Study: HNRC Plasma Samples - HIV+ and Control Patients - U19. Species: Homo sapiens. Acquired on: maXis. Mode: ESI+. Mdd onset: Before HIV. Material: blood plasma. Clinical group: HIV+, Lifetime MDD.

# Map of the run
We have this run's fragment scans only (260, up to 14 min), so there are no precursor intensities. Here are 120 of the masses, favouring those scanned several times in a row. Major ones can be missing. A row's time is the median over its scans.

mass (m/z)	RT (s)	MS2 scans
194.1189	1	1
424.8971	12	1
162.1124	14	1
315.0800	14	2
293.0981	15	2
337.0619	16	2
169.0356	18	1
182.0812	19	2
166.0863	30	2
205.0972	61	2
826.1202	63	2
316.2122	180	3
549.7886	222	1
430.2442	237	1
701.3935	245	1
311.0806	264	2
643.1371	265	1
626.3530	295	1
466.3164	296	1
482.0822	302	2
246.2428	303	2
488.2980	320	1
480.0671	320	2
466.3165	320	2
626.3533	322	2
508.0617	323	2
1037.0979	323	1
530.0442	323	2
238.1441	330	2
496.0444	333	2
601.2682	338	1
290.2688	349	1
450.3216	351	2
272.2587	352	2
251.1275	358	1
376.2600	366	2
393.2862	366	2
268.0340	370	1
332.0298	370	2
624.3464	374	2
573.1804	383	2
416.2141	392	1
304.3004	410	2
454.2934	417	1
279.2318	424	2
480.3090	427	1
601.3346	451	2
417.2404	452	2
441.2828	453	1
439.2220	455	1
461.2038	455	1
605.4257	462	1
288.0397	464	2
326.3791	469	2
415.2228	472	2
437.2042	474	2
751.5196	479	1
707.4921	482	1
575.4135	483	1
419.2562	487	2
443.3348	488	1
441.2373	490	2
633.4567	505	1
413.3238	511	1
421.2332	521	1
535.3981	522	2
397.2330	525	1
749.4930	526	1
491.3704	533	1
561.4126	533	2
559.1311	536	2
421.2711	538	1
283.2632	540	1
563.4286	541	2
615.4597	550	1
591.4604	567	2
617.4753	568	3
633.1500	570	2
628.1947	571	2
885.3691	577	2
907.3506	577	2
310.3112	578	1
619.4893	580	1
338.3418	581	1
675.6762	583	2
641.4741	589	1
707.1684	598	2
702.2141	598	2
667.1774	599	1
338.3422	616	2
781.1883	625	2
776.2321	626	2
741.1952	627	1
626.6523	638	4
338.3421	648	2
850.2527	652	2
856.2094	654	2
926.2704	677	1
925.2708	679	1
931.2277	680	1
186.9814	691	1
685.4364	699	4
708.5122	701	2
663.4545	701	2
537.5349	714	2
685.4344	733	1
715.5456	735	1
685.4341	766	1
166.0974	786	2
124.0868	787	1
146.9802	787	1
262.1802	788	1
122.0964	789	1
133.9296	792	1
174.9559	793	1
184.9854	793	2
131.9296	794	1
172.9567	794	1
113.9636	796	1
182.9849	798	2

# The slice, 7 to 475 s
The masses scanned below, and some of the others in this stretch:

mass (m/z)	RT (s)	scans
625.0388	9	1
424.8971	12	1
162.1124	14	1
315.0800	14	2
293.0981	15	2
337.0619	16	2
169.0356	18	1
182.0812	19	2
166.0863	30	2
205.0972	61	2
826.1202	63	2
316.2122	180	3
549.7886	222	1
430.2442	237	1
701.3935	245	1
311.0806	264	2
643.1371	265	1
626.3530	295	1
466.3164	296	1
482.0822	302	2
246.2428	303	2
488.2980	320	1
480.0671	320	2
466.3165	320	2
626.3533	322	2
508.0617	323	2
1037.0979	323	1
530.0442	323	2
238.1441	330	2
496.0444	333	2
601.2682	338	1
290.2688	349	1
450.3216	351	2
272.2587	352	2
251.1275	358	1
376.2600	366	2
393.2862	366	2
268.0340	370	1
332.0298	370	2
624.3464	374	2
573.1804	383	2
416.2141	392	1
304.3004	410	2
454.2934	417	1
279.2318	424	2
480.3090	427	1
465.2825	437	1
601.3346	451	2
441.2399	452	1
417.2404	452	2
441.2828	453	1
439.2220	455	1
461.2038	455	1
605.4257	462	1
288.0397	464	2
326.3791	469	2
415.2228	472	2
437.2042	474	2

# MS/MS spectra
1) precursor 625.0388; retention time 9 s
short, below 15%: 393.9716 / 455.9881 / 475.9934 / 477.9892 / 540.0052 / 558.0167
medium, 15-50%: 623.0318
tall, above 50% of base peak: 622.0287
Reads as inorganic or metal-containing ion. This scan alone may not settle the call.

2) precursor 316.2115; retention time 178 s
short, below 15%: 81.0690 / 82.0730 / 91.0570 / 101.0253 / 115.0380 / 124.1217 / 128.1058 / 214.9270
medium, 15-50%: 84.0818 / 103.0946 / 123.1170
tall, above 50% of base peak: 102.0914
Tentative composition C16H30NO5+. This scan alone may not settle the call.
Structure candidates for C16H29NO5 [M+H]+, most likely first: 24% COC(=O)CCC(=O)OCCN1C(C)(C)CC(O)CC1(C)C | 76% other
Peak assignments: m/z 123.1170 C9H15+ | m/z 115.0380 C5H7O3+ | m/z 102.0914 C5H12NO+ | m/z 81.0690 C6H9+

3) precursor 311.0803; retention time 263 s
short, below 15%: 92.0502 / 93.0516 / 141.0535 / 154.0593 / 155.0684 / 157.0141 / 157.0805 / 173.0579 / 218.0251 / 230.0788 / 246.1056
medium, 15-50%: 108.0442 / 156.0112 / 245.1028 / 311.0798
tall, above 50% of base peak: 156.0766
[M+H]+ of C12H14N4O4S, probably Sulfadimethoxine, COc1cc(NS(=O)(=O)c2ccc(N)cc2)nc(OC)n1. Class: Benzene and substituted derivatives.
Structure candidates for C12H14N4O4S [M+H]+, most likely first: 79% Sulfadimethoxine, COc1cc(NS(=O)(=O)c2ccc(N)cc2)nc(OC)n1 | 9% sulphamoprine, COc1cc(OC)nc(NS(=O)(=O)c2ccc(N)cc2)n1 | 5% Sulfadoxine, COc1ncnc(NS(=O)(=O)c2ccc(N)cc2)c1OC | 7% other
Peak assignments: m/z 311.0798 C12H15N4O4S+ (precursor) | m/z 245.1028 C12H13N4O2+ (loss of H2O2S) | m/z 218.0251 C9H6N4OS+• | m/z 173.0579 C9H7N3O+• | m/z 156.0766 C6H10N3O2+ from *Nc1cc(OC)nc(OC)n1 | m/z 156.0112 C6H6NO2S+ from *S(=O)(=O)c1ccc(N)cc1 | m/z 108.0442 C6H6NO+ | m/z 92.0502 C6H6N+ from *c1ccc(N)cc1

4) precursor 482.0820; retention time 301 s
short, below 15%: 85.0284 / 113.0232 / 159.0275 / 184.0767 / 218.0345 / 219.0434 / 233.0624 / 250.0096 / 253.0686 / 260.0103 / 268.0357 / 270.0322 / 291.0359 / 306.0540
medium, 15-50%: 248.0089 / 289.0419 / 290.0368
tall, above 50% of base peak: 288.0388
Tentative composition C19H20ClF3NO8+.
Peak assignments: m/z 270.0322 C12H10ClFNO3+ | m/z 260.0103 C13H7ClNO3+ | m/z 253.0686 C10H12F3O4+ | m/z 248.0089 C10H6ClF3NO+ | m/z 184.0767 C9H11FNO2+ | m/z 113.0232 C5H5O3+ | m/z 85.0284 C4H5O2+

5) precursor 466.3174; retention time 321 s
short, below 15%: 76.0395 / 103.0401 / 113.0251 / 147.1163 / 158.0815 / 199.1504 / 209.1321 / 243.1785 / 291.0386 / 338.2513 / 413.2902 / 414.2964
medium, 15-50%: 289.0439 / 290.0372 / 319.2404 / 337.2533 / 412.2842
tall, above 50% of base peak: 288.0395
Tentative composition C26H44NO6+. Some main peaks are unassigned, so the spectrum may be mixed.

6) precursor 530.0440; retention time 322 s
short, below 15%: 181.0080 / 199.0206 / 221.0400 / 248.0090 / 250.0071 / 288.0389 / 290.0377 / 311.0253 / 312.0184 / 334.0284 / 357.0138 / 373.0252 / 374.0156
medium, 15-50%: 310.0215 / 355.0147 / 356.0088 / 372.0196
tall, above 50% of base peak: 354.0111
C20H17ClF3NNaO9+; most likely C20H17ClF3NO9 as [M+Na]+. No structure assigned.
Structure candidates for C20H17ClF3NO9 [M+Na]+, most likely first: 27% O=C1Nc2c(OC3OC(C(=O)O)C(O)C(O)C3O)cc(Cl)cc2C(C#CC2CC2)(C(F)(F)F)O1 | 3% O=C(OC1OC(C(=O)O)C(O)C(O)C1O)c1ccccc1Nc1ccc(O)c(Cl)c1C(F)(F)F (in silico) | 70% other
Peak assignments: m/z 374.0156 C17H9ClF3NNaO2+ | m/z 354.0111 C14H9ClF3NNaO3+

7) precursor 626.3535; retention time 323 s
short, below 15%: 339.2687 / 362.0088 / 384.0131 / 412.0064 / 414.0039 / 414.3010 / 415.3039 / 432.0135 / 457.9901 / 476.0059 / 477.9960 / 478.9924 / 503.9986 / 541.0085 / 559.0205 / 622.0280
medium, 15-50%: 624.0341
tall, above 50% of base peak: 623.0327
C32H52NO11+; most likely C32H51NO11 as [M+H]+. No structure assigned. Some main peaks are unassigned, so the spectrum may be mixed.

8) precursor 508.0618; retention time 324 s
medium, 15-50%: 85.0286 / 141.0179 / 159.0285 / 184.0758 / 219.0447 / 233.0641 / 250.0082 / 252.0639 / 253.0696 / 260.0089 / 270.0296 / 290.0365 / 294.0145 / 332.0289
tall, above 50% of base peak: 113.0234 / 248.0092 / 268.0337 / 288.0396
Elutes with scan 6, and the two masses fit one molecule, C20H17ClF3NO9, as [M+Na]+ there and [M+H]+ here. The ion is then C20H18ClF3NO9+.
Structure candidates for C20H17ClF3NO9 [M+H]+, most likely first: 47% O=C1Nc2c(OC3OC(C(=O)O)C(O)C(O)C3O)cc(Cl)cc2C(C#CC2CC2)(C(F)(F)F)O1 | 3% O=C1Nc2cc(OC3OC(C(=O)O)C(O)C(O)C3O)c(Cl)cc2C(C#CC2CC2)(C(F)(F)F)O1 (in silico) | 50% other
Peak assignments: m/z 294.0145 C11H8ClF3NO3+ | m/z 290.0365 C18H9ClNO+ | m/z 270.0296 C13H8ClF3N+ | m/z 260.0089 C11H6ClF3NO+ | m/z 233.0641 C7H12F3O5+ | m/z 159.0285 C6H7O5+ | m/z 141.0179 C6H5O4+ | m/z 113.0234 C5H5O3+ | m/z 85.0286 C4H5O2+

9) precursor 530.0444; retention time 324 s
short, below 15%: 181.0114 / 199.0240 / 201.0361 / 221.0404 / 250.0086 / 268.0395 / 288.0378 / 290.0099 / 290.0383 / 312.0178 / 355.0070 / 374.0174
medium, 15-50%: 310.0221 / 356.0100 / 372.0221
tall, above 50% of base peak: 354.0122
C20H17ClF3NNaO9+; most likely C20H17ClF3NO9 as [M+Na]+. No structure assigned.
Structure candidates for C20H17ClF3NO9 [M+Na]+, most likely first: 27% O=C1Nc2c(OC3OC(C(=O)O)C(O)C(O)C3O)cc(Cl)cc2C(C#CC2CC2)(C(F)(F)F)O1 | 3% O=C(OC1OC(C(=O)O)C(O)C(O)C1O)c1ccccc1Nc1ccc(O)c(Cl)c1C(F)(F)F (in silico) | 70% other

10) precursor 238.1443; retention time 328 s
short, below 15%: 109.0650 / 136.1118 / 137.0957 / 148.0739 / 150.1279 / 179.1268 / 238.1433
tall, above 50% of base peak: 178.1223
C13H20NO3+; most likely C13H19NO3 as [M+H]+. No structure assigned.
Peak assignments: m/z 238.1433 C13H20NO3+ (precursor) | m/z 178.1223 C11H16NO+ (loss of C2H4O2) | m/z 150.1279 C10H16N+ (loss of C3H4O3) | m/z 137.0957 C9H13O+ | m/z 136.1118 C9H14N+ | m/z 109.0650 C7H9O+

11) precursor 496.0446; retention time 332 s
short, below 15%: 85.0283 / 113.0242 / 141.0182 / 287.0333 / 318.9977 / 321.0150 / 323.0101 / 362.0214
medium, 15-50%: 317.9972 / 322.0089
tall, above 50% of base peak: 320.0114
Neutral losses: C6H8O6 to 320.0114. By mass alone: 141.0182 C6H5O4+.

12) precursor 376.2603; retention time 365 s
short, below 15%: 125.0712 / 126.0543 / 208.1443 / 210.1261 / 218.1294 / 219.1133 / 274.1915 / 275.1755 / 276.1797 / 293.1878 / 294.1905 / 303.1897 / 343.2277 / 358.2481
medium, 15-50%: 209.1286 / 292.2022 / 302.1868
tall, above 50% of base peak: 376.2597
[M+H]+ of C21H33N3O3, probably CC(C)(C)C(=O)Nc1cc(NC(=O)C(C)(C)C)cc(NC(=O)C(C)(C)C)c1. Class: Benzene and substituted derivatives.
Structure candidates for C21H33N3O3 [M+H]+, most likely first: 71% CC(C)(C)C(=O)Nc1cc(NC(=O)C(C)(C)C)cc(NC(=O)C(C)(C)C)c1 | 29% other
Peak assignments: m/z 376.2597 C21H34N3O3+ (precursor) | m/z 358.2481 C21H32N3O2+ (loss of H2O) | m/z 302.1868 C17H24N3O2+ (loss of C4H10O) | m/z 293.1878 C19H23N3+• | m/z 292.2022 C16H26N3O2+ from *Nc1cc(NC(=O)C(C)(C)C)cc(NC(=O)C(C)(C)C)c1 | m/z 275.1755 C16H23N2O2+ from *c1cc(NC(=O)C(C)(C)C)cc(NC(=O)C(C)(C)C)c1 | m/z 219.1133 C12H15N2O2+ | m/z 218.1294 C12H16N3O+ | m/z 209.1286 C11H17N2O2+ | m/z 208.1443 C11H18N3O+ | m/z 126.0543 C6H8NO2+ | m/z 125.0712 C6H9N2O+

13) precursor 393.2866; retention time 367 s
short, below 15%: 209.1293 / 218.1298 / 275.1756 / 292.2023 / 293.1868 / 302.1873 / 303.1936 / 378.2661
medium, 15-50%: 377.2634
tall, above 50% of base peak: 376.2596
Appears at about the same time as scan 12, and together they fit one molecule, C21H33N3O3, as [M+H]+ there and [M+NH4]+ here. [M+NH4]+ of C21H33N3O3; best candidate, uncertain: CC(C)(C)C(=O)Nc1cc(NC(=O)C(C)(C)C)cc(NC(=O)C(C)(C)C)c1. Class: Benzene and substituted derivatives.
Structure candidates for C21H33N3O3 [M+NH4]+, most likely first: 67% CC(C)(C)C(=O)Nc1cc(NC(=O)C(C)(C)C)cc(NC(=O)C(C)(C)C)c1 | 5% N-[3,5-bis(2-methylbutanoylamino)phenyl]-2-methylbutanamide, CCC(C)C(=O)Nc1cc(NC(=O)C(C)CC)cc(NC(=O)C(C)CC)c1 | 28% other
Peak assignments: m/z 376.2596 C21H34N3O3+ (loss of NH3) | m/z 302.1873 C19H26O3+• | m/z 293.1868 C16H25N2O3+ | m/z 292.2023 C16H26N3O2+ | m/z 209.1293 C11H17N2O2+

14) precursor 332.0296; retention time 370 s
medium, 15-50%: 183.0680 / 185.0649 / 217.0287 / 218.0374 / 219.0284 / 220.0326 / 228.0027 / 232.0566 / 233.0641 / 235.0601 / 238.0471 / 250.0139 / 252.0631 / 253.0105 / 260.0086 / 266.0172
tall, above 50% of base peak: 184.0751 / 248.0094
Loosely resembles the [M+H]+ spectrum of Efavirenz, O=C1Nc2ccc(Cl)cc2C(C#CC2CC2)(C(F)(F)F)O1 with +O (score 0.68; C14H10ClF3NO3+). Neutral losses: HPO3 to 252.0631.

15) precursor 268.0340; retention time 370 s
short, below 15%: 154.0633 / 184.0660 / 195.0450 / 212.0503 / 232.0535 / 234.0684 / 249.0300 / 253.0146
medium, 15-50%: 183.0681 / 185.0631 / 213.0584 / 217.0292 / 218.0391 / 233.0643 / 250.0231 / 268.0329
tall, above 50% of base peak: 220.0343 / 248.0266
Tentative composition C13H9ClF2NO+.
Peak assignments: m/z 268.0329 C13H9ClF2NO+ (precursor) | m/z 250.0231 C13H7ClF2N+ (loss of H2O) | m/z 248.0266 C13H8ClFNO+ (loss of HF) | m/z 233.0643 C13H9F2NO+• | m/z 217.0292 C12H8ClNO+• | m/z 185.0631 C12H8FN+• | m/z 183.0681 C12H9NO+•

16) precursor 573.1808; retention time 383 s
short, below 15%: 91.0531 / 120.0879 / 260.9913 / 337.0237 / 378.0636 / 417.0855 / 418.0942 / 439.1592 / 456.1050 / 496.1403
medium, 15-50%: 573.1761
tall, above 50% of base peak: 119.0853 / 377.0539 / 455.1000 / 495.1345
Neutral losses: C6H6 to 495.1345. By mass alone: 119.0853 C9H11+.

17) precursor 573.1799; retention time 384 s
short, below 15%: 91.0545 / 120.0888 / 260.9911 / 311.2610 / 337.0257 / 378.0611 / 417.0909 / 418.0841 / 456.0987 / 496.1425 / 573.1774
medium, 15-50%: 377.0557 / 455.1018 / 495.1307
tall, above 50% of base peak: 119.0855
Neutral losses: C6H6 to 495.1307. By mass alone: 119.0855 C9H11+, 91.0545 C7H7+.

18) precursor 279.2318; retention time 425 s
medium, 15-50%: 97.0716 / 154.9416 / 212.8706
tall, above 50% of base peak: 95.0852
Tentative composition C18H31O2+. Some main peaks are unassigned, so the spectrum may be mixed.

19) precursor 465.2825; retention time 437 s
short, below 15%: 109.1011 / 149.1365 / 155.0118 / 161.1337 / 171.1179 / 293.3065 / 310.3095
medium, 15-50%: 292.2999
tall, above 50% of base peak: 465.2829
Ion C23H38FN6OS+; neutral C23H37FN6OS, RDBE 8; structure open.
Peak assignments: m/z 465.2829 C23H38FN6OS+ (precursor) | m/z 292.2999 C20H38N+ | m/z 171.1179 C10H16FO+ | m/z 161.1337 C9H18FO+ | m/z 109.1011 C8H13+

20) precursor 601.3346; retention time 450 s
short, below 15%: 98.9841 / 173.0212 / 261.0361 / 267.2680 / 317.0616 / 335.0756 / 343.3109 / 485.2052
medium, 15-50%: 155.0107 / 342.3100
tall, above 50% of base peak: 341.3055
Probably LPI 18:0, C27H53O12P, as [M+H]+.
Peak assignments: m/z 341.3055 C21H41O3+ | m/z 155.0107 C3H8O5P+ | m/z 98.9841 H4O4P+

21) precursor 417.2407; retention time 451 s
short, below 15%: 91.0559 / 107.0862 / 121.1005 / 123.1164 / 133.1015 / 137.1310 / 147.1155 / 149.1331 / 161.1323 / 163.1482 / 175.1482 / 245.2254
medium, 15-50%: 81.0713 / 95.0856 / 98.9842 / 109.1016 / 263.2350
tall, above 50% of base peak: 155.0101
Tentative composition C21H38O6P+.
Structure candidates for C21H37O6P [M+H]+, most likely first: 43% CPA(18:2(9Z,12Z)/0:0), CCCCCC=CCC=CCCCCCCCC(=O)OCC1COP(=O)(O)O1 | 57% other
Peak assignments: m/z 245.2254 C18H29+ | m/z 175.1482 C13H19+ | m/z 163.1482 C12H19+ | m/z 161.1323 C12H17+ | m/z 155.0101 C3H8O5P+ | m/z 149.1331 C11H17+ | m/z 133.1015 C10H13+ | m/z 123.1164 C9H15+ | m/z 121.1005 C9H13+ | m/z 109.1016 C8H13+ | m/z 107.0862 C8H11+ | m/z 98.9842 H4O4P+ | m/z 95.0856 C7H11+

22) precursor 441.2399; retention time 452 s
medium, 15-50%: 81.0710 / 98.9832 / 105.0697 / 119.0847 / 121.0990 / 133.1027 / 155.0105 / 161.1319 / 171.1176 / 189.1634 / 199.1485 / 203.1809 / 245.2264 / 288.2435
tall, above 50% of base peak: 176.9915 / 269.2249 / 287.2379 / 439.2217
By mass alone: 161.1319 C12H17+, 105.0697 C8H9+.

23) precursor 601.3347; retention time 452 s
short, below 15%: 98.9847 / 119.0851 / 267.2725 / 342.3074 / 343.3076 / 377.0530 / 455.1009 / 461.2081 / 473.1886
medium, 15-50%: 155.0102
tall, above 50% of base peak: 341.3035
Probably LPI 18:0, C27H53O12P, as [M+H]+.
Peak assignments: m/z 341.3035 C21H41O3+ | m/z 155.0102 C3H8O5P+ | m/z 119.0851 C9H11+ | m/z 98.9847 H4O4P+

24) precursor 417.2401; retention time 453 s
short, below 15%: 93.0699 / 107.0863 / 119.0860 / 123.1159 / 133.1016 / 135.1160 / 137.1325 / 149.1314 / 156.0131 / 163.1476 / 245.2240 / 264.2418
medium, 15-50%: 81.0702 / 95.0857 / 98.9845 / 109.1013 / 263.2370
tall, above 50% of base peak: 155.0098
Tentative composition C21H38O6P+.
Structure candidates for C21H37O6P [M+H]+, most likely first: 43% CPA(18:2(9Z,12Z)/0:0), CCCCCC=CCC=CCCCCCCCC(=O)OCC1COP(=O)(O)O1 | 57% other
Peak assignments: m/z 263.2370 C18H31O+ | m/z 163.1476 C12H19+ | m/z 155.0098 C3H8O5P+ | m/z 137.1325 C10H17+ | m/z 135.1160 C10H15+ | m/z 133.1016 C10H13+ | m/z 123.1159 C9H15+ | m/z 119.0860 C9H11+ | m/z 109.1013 C8H13+ | m/z 107.0863 C8H11+ | m/z 98.9845 H4O4P+ | m/z 95.0857 C7H11+ | m/z 93.0699 C7H9+ | m/z 81.0702 C6H9+

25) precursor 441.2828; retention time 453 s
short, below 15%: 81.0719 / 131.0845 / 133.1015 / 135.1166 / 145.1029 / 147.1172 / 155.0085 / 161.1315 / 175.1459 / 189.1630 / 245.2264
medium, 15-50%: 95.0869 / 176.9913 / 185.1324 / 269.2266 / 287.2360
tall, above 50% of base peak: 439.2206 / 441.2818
By mass alone: 147.1172 C11H15+, 135.1166 C10H15+, 133.1015 C10H13+.

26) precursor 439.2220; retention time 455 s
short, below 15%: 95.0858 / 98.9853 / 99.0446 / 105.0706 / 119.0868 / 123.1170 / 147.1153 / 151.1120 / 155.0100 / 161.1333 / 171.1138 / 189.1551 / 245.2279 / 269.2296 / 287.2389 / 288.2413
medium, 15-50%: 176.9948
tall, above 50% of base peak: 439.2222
By mass alone: 151.1120 C10H15O+, 123.1170 C9H15+, 99.0446 C5H7O2+, 95.0858 C7H11+.

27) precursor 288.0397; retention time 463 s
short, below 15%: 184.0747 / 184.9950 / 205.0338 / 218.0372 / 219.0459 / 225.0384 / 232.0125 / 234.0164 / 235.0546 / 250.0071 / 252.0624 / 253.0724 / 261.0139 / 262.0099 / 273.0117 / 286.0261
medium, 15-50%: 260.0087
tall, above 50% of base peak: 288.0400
Neutral losses: C2H4 to 260.0087, HCl to 252.0624.

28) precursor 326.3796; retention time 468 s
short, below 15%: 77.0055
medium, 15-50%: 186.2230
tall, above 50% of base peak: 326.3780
Ion formula C22H48N+; adduct and structure open. This scan alone may not settle the call.

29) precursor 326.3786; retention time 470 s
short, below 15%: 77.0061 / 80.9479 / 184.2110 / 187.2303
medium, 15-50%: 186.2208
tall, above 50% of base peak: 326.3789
Ion formula C22H48N+; adduct and structure open. Class: Organonitrogen compounds.
Peak assignments: m/z 326.3789 C22H48N+ (precursor) | m/z 186.2208 C12H28N+

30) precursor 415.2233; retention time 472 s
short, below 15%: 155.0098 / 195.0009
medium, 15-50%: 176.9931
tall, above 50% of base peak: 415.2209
Tentative composition C19H37NaO6P+. Class: Glycerophospholipids.
Structure candidates for C19H37O6P [M+Na]+, most likely first: 38% CPA(16:0/0:0), CCCCCCCCCCCCCCCC(=O)OCC1COP(=O)(O)O1 | 62% other
Peak assignments: m/z 415.2209 C19H37NaO6P+ (precursor) | m/z 176.9931 C3H7NaO5P+

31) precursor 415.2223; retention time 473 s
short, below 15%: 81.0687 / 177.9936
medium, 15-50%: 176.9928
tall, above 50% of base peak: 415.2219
Tentative composition C19H37NaO6P+. Class: Glycerophospholipids.
Structure candidates for C19H37O6P [M+Na]+, most likely first: 42% CPA(16:0/0:0), CCCCCCCCCCCCCCCC(=O)OCC1COP(=O)(O)O1 | 4% O=P(O)(O)OCC1COC2(CCCCCCCCCCCCCCC2)O1 | 54% other
Peak assignments: m/z 415.2219 C19H37NaO6P+ (precursor) | m/z 176.9928 C3H7NaO5P+

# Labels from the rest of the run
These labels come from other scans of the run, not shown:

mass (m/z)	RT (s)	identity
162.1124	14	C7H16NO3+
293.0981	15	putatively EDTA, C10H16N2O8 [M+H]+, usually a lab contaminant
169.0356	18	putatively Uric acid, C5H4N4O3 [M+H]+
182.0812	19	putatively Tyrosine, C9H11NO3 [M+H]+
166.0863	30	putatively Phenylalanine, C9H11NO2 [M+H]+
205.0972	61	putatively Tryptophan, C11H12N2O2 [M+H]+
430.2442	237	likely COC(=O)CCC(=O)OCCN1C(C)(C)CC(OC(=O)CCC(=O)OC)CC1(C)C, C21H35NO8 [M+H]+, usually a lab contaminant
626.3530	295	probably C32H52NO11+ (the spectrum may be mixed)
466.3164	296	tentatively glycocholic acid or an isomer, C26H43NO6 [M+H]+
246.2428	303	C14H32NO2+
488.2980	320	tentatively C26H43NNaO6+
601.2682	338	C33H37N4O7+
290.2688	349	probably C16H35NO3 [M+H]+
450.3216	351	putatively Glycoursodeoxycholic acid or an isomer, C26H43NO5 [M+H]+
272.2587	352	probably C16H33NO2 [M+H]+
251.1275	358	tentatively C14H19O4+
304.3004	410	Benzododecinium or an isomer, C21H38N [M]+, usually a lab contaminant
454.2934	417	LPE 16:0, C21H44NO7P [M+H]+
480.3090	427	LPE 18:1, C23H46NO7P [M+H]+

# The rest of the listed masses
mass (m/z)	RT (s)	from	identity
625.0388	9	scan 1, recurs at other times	probably an inorganic or metal-containing ion (perhaps background, or a peak's tail)
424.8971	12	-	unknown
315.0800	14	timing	probably [M+Na]+ of the molecule that gives 293.0981 (putatively EDTA), usually a lab contaminant
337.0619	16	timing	probably [M+2Na-H]+ of the molecule that gives 293.0981 (putatively EDTA), usually a lab contaminant
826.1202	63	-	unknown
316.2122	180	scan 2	tentatively C16H30NO5+
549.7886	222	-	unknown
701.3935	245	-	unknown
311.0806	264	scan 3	likely Sulfadimethoxine, C12H14N4O4S [M+H]+, often an added standard
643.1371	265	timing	probably [2M+Na]+ of the molecule that gives 311.0806 (likely Sulfadimethoxine), often an added standard
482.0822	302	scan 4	tentatively C19H20ClF3NO8+
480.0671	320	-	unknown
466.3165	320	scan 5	tentatively C26H44NO6+ (the spectrum may be mixed)
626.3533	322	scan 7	probably C32H51NO11 [M+H]+ (the spectrum may be mixed)
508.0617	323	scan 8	probably C20H17ClF3NO9 [M+H]+
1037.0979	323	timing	probably [2M+Na]+ of the molecule that gives 508.0617 (C20H17ClF3NO9)
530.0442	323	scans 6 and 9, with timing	probably [M+Na]+ of the molecule that gives 508.0617 (C20H17ClF3NO9)
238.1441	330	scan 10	probably C13H19NO3 [M+H]+
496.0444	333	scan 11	unknown
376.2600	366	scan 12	likely CC(C)(C)C(=O)Nc1cc(NC(=O)C(C)(C)C)cc(NC(=O)C(C)(C)C)c1, C21H33N3O3 [M+H]+, usually a lab contaminant
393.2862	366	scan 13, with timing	probably [M+NH4]+ of the molecule that gives 376.2600 (C21H33N3O3), usually a lab contaminant
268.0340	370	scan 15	tentatively C13H9ClF2NO+
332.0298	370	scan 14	unknown
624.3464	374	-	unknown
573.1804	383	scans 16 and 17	unknown
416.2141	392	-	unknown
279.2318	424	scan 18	tentatively C18H31O2+ (the spectrum may be mixed)
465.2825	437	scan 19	C23H38FN6OS+
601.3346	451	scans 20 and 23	likely LPI 18:0, C27H53O12P [M+H]+
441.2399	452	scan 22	unknown
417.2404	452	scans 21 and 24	tentatively C21H38O6P+
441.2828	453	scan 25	unknown
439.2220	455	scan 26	unknown
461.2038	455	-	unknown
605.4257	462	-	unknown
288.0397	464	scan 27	unknown
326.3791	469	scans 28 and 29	probably C22H48N+
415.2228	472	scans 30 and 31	tentatively C19H37NaO6P+
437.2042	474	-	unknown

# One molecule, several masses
- At 15 s, 3 masses probably come from one molecule, putatively EDTA (C10H16N2O8), usually a lab contaminant: 293.0981 [M+H]+, 315.0800 [M+Na]+ and 337.0619 [M+2Na-H]+.
- At 264 s, 2 masses probably come from one molecule, likely Sulfadimethoxine (C12H14N4O4S), often an added standard: 311.0806 [M+H]+ and 643.1371 [2M+Na]+.
- At 323 s, 3 masses probably come from one molecule, C20H17ClF3NO9: 508.0617 [M+H]+, 530.0442 [M+Na]+ and 1037.0979 [2M+Na]+.
- At 366 s, 2 masses probably come from one molecule, likely CC(C)(C)C(=O)Nc1cc(NC(=O)C(C)(C)C)cc(NC(=O)C(C)(C)C)c1 (C21H33N3O3), usually a lab contaminant: 376.2600 [M+H]+ and 393.2862 [M+NH4]+.